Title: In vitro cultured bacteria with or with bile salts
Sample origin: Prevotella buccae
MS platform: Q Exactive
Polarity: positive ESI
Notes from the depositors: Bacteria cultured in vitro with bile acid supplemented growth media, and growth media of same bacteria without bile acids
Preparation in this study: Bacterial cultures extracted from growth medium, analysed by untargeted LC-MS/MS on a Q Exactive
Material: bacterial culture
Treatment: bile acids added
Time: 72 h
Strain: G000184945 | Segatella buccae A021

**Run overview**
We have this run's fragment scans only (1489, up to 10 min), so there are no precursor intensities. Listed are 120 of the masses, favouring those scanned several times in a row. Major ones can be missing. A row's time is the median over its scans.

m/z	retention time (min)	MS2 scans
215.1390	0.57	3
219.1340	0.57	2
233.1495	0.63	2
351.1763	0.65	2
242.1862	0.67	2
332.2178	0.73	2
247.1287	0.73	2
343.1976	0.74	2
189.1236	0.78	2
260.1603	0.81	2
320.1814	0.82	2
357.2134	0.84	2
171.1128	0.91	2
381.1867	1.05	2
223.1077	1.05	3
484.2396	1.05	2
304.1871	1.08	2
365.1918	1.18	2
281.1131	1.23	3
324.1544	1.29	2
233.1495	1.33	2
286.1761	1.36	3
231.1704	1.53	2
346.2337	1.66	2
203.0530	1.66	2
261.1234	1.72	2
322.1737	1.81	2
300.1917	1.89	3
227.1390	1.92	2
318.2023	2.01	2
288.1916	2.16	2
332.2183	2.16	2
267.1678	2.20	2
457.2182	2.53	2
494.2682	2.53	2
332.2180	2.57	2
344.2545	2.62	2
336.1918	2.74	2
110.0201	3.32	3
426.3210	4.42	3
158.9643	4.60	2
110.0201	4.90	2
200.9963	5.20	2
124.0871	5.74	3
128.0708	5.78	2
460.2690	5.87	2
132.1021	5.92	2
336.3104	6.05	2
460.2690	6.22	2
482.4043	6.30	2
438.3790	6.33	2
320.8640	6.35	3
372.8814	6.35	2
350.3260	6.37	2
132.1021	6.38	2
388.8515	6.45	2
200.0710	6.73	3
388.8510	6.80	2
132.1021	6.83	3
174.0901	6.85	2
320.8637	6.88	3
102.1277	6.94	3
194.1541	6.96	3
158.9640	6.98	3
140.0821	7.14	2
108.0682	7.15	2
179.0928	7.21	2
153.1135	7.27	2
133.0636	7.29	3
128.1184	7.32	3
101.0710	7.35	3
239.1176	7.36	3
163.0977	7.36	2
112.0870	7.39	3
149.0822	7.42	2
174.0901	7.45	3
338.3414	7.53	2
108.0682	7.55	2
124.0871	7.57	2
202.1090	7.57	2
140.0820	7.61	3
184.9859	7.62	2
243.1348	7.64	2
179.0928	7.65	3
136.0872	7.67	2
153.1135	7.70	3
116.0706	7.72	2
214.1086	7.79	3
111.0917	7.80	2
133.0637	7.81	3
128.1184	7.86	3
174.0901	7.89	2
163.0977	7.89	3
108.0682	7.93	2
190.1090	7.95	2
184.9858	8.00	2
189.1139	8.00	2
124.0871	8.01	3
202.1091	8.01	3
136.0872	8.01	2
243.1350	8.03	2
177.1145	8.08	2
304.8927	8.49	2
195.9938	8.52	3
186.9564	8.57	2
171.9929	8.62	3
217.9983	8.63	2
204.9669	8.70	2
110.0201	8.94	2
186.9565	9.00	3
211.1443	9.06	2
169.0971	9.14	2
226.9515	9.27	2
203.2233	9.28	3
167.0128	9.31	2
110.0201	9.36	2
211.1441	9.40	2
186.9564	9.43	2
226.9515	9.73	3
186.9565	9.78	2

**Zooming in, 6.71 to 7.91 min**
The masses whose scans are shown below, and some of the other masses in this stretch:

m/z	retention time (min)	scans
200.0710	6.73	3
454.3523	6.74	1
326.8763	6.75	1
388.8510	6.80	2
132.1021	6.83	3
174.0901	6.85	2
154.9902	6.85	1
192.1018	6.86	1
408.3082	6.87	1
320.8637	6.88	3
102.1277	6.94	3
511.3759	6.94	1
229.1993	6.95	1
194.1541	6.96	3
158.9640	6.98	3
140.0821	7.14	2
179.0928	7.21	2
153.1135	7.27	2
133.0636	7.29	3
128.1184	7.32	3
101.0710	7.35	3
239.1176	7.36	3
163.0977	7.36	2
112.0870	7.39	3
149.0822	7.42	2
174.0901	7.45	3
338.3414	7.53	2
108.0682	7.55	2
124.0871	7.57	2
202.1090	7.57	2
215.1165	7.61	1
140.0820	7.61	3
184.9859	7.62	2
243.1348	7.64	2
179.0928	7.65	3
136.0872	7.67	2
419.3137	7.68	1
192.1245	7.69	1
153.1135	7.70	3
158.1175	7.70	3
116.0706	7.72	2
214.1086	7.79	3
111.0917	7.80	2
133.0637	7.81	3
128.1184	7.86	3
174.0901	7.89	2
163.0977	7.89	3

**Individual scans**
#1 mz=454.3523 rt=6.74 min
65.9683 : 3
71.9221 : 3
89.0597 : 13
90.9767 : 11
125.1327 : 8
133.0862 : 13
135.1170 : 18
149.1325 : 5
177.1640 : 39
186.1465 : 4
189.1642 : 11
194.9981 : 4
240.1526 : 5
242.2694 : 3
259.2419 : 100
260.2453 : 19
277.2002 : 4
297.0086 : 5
Ion formula probably C26H48NO5+.
Peaks:
125.1327 C9H17+
135.1170 C10H15+
149.1325 C11H17+
177.1640 C13H21+
189.1642 C14H21+
259.2419 C19H31+
Possible structures for C26H44O5 [M+NH4]+ (probability):
CC(C)C1CCC2C(=CCC3C(C)(C(=O)OCCOCCOCCO)CCCC23C)C1 (in silico) 0.11
other 0.89

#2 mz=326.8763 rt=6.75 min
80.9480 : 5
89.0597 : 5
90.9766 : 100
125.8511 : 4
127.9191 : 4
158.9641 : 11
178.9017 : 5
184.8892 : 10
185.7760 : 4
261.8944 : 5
Likely inorganic or metal-containing ion.

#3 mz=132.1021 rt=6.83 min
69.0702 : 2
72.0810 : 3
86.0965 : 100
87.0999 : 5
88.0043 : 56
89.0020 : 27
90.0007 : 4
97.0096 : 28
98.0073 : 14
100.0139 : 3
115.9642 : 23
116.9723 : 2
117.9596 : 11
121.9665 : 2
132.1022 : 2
C6H14NO2+; most likely C6H13NO2 as [M+H]+. No structure assigned. Some main peaks are unassigned, so the spectrum may be mixed.

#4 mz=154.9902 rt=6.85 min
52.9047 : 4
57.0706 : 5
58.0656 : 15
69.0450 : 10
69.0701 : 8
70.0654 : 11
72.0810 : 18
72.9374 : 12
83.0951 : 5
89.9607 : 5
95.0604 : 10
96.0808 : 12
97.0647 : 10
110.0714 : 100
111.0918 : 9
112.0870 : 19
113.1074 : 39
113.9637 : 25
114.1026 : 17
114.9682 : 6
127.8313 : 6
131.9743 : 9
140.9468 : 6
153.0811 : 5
Unassigned.

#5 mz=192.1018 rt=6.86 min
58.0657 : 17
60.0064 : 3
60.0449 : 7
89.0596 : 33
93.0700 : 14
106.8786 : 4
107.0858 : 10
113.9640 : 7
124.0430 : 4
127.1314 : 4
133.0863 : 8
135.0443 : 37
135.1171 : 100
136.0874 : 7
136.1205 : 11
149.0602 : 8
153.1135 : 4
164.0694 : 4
Composition C11H14NO2+; not identified further. This scan alone may not settle the call. Some main peaks are unassigned, so the spectrum may be mixed.

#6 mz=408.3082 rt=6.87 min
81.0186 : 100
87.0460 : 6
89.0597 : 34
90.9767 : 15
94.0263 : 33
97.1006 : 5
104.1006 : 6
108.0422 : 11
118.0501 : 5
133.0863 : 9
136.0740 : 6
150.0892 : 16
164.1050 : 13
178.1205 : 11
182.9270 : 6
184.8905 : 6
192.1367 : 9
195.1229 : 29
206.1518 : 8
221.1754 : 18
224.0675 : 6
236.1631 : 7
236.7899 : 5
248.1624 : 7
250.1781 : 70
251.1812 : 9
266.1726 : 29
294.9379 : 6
Ion formula probably C22H43NNaO4+.
Peaks:
94.0263 C3H5NNaO+
97.1006 C7H13+
108.0422 C4H7NNaO+
118.0501 C4H8NO3+
136.0740 C6H11NNaO+
150.0892 C7H13NNaO+
164.1050 C8H15NNaO+
178.1205 C9H17NNaO+
192.1367 C10H19NNaO+
206.1518 C11H21NNaO+
221.1754 C11H25O4+
236.1631 C12H23NNaO2+
248.1624 C13H23NNaO2+
250.1781 C13H25NNaO2+
266.1726 C13H25NNaO3+

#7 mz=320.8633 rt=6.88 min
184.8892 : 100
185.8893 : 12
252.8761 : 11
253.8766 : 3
Likely inorganic or metal-containing ion.

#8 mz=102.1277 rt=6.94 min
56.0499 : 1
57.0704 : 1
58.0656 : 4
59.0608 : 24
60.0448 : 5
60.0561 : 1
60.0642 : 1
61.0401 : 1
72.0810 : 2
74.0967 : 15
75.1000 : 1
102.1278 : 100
Composition C6H16N+; not identified further.

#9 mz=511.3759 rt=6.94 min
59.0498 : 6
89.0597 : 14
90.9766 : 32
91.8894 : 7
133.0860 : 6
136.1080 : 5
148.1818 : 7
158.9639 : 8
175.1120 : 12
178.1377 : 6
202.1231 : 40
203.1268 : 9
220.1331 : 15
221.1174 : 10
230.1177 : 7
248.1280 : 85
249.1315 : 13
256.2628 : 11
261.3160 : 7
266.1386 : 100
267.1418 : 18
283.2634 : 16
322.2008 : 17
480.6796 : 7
Small ions: 133.0860 C6H13O3+, 89.0597 C4H9O2+.

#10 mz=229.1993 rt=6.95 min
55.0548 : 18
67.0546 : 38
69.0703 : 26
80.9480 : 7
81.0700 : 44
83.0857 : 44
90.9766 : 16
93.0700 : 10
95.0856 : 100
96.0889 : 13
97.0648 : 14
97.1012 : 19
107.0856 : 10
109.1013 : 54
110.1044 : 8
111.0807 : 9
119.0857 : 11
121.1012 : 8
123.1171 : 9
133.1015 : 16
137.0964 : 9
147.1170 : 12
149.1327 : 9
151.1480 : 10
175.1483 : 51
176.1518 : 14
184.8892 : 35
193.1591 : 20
Composition C13H26NO2+; not identified further. Likely class: Fatty Acyls. What was isolated is the M+1 isotope of that ion.

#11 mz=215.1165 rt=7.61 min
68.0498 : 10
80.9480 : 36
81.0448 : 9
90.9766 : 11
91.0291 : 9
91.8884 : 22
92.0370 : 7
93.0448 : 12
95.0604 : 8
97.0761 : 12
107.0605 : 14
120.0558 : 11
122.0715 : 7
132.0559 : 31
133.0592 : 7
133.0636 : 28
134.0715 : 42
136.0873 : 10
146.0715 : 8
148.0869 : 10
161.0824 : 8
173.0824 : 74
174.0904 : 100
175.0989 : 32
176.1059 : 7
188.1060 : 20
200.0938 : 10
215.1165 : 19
Losses from the precursor: HCN to 188.1060. Small ions: 173.0824 C9H9N4+, 161.0824 C8H9N4+, 148.0869 C8H10N3+, 146.0715 C8H8N3+, 136.0873 C7H10N3+, 107.0605 C6H7N2+, 97.0761 C5H9N2+, 95.0604 C5H7N2+, 93.0448 C5H5N2+, 91.0291 C5H3N2+, 81.0448 C4H5N2+, 68.0498 C4H6N+.

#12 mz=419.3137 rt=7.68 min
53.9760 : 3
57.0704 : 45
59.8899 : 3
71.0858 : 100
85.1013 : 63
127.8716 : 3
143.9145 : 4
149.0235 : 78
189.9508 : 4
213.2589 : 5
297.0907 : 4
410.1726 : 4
Small ions: 85.1013 C6H13+, 71.0858 C5H11+, 57.0704 C4H9+. Ranked ion formulas (unconfirmed): C24H44NaO4+, score 0.11. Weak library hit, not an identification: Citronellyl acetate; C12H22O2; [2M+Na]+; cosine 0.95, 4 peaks.

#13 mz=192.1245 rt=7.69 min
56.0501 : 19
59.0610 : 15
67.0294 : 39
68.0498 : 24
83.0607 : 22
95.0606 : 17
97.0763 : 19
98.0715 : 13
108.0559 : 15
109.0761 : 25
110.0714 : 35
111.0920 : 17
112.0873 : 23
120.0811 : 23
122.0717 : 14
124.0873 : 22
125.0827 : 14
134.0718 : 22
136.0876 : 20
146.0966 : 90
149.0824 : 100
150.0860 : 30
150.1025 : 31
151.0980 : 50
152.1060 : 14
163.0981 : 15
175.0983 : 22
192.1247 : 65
Ion formula probably C9H14N5+.
Peaks:
56.0501 C3H6N+
59.0610 C2H7N2+
67.0294 C3H3N2+
68.0498 C4H6N+
83.0607 C4H7N2+
95.0606 C5H7N2+ (C4H7N3 lost)
97.0763 C5H9N2+ (C4H5N3 lost)
98.0715 C4H8N3+ (C5H6N2 lost)
108.0559 C5H6N3+ (C4H8N2 lost)
109.0761 C6H9N2+ (C3H5N3 lost)
110.0714 C5H8N3+ (C4H6N2 lost)
111.0920 C6H11N2+ (C3H3N3 lost)
112.0873 C5H10N3+ (C4H4N2 lost)
122.0717 C6H8N3+ (C3H6N2 lost)
124.0873 C6H10N3+ (C3H4N2 lost)
125.0827 C5H9N4+ (C4H5N lost)
134.0718 C7H8N3+ (C2H6N2 lost)
136.0876 C7H10N3+ (C2H4N2 lost)
149.0824 C7H9N4+ (C2H5N lost)
150.1025 C8H12N3+ (CH2N2 lost)
151.0980 C7H11N4+ (C2H3N lost)
152.1060 C7H12N4+•
163.0981 C8H11N4+ (CH3N lost)
175.0983 C9H11N4+ (NH3 lost)
192.1247 precursor

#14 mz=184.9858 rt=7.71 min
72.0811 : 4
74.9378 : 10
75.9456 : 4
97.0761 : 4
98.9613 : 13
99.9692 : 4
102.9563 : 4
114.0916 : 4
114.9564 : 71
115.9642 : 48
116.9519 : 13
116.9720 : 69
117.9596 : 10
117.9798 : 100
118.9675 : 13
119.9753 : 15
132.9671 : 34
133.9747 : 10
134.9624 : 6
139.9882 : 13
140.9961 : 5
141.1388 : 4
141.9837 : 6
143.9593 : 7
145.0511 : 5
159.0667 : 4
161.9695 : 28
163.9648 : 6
Likely inorganic or metal-containing ion. This scan alone may not settle the call.

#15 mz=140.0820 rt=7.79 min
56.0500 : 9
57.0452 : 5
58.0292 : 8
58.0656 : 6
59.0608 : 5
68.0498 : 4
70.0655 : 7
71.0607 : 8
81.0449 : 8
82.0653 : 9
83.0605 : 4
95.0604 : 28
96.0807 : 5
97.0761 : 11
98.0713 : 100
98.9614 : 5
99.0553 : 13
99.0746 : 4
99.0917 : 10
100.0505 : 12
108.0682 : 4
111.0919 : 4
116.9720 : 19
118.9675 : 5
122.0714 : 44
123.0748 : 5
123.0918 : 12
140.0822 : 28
C6H10N3O+; most likely C6H9N3O as [M+H]+. No structure assigned.
Peaks:
56.0500 C3H6N+ (C3H4N2O lost)
57.0452 C2H5N2+ (C4H5NO lost)
58.0292 C2H4NO+ (C4H6N2 lost)
58.0656 C3H8N+ (C3H2N2O lost)
59.0608 C2H7N2+ (C4H3NO lost)
68.0498 C4H6N+ (C2H4N2O lost)
70.0655 C4H8N+ (C2H2N2O lost)
71.0607 C3H7N2+ (C3H3NO lost)
81.0449 C4H5N2+ (C2H5NO lost)
82.0653 C5H8N+ (CH2N2O lost)
83.0605 C4H7N2+ (C2H3NO lost)
95.0604 C5H7N2+ (CH3NO lost)
97.0761 C5H9N2+ (HNCO lost)
98.0713 C4H8N3+ (C2H2O lost)
99.0553 C4H7N2O+ (C2H3N lost)
100.0505 C3H6N3O+ (C3H4 lost)
122.0714 C6H8N3+ (H2O lost)
140.0822 precursor

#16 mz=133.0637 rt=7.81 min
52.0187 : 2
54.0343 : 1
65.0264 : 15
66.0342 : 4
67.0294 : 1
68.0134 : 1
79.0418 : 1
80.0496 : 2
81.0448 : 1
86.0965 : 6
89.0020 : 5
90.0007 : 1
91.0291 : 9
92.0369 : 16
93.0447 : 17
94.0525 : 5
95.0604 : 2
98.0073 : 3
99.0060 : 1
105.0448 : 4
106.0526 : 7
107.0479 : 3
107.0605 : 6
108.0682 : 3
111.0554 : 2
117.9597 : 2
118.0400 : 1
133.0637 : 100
Losses from the precursor: HCN to 106.0526. Small ions: 118.0400 C6H4N3+, 105.0448 C6H5N2+, 93.0447 C5H5N2+, 91.0291 C5H3N2+, 86.0965 C5H12N+, 67.0294 C3H3N2+, 66.0342 C4H4N+.

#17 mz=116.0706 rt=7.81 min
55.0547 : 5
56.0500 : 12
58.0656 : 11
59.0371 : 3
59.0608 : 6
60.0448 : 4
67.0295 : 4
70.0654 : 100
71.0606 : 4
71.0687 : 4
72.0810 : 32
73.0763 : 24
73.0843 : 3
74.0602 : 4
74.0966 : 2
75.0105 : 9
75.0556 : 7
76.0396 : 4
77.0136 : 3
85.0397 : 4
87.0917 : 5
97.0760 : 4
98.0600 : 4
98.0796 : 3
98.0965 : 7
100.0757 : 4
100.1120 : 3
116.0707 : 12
[M+H]+ of C5H9NO2, probably Proline, O=C(O)C1CCCN1.
Peaks:
55.0547 C4H7+ (CH3NO2 lost)
56.0500 C3H6N+ (C2H4O2 lost)
58.0656 C3H8N+ (C2H2O2 lost)
70.0654 C4H8N+ pyrrolinium (proline/pyrrolidine immonium)
72.0810 C4H10N+ (CO2 lost)
74.0602 C3H8NO+ (C2H2O lost)
116.0707 precursor
Possible structures for C5H9NO2 [M+H]+ (probability):
Proline, O=C(O)C1CCCN1 0.71
2-(prop-1-enylamino)acetic acid, CC=CNCC(=O)O 0.05
other 0.24

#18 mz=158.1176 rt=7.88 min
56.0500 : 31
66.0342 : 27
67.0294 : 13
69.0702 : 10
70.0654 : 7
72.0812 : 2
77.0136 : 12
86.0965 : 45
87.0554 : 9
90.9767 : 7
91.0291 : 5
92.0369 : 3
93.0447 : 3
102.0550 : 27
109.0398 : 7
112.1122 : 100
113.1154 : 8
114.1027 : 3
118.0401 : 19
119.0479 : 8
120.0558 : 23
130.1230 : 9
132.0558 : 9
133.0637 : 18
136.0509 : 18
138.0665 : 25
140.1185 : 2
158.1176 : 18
C8H16NO2+; most likely C8H15NO2 as [M+H]+. No structure assigned.
Peaks:
56.0500 C3H6N+
66.0342 C4H4N+
69.0702 C5H9+ (C3H7NO2 lost)
70.0654 C4H8N+ (C4H8O2 lost)
86.0965 C5H12N+ (C3H4O2 lost)
102.0550 C4H8NO2+ (C4H8 lost)
112.1122 C7H14N+ (CH2O2 lost)
130.1230 C7H16NO+ (CO lost)
158.1176 precursor
Possible structures for C8H15NO2 [M+H]+ (probability):
2-methyl-4-(2-methylpropyl)-1,3-oxazolidin-5-one, CC(C)CC1NC(C)OC1=O 0.19
other 0.81

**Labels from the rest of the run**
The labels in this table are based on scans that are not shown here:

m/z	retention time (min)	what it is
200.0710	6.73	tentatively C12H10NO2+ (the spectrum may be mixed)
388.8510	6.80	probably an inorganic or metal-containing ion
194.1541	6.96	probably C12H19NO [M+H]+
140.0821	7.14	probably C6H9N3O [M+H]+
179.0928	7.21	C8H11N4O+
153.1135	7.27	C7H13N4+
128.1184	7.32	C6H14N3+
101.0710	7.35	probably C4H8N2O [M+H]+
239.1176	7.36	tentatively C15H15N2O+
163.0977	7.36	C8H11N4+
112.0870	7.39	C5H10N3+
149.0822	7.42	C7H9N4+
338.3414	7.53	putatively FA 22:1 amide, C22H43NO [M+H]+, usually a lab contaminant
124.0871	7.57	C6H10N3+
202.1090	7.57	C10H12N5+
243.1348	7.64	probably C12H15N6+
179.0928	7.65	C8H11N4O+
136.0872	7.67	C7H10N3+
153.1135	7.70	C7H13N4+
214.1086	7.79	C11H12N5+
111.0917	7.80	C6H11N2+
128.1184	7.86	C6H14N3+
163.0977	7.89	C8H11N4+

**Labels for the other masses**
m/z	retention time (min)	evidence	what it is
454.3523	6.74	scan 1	tentatively C26H48NO5+
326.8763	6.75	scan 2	probably an inorganic or metal-containing ion
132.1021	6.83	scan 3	probably C6H13NO2 [M+H]+ (the spectrum may be mixed)
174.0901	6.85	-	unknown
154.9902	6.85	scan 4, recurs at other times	unknown (perhaps background, or a peak's tail)
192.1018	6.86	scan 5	probably C11H14NO2+ (the spectrum may be mixed)
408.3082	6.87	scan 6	tentatively C22H43NNaO4+
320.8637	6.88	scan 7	probably an inorganic or metal-containing ion
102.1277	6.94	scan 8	probably C6H16N+
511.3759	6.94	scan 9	unknown
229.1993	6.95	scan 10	perhaps an isotope peak of C13H26NO2+
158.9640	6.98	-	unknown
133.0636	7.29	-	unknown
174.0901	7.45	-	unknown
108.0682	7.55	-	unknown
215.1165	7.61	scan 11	unknown
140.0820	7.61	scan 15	probably C6H9N3O [M+H]+
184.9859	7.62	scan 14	probably an inorganic or metal-containing ion
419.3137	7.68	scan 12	unknown
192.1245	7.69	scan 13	tentatively C9H14N5+
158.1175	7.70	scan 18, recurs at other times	probably C8H15NO2 [M+H]+ (perhaps background, or a peak's tail)
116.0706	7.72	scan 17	likely Proline, C5H9NO2 [M+H]+
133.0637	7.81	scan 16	unknown
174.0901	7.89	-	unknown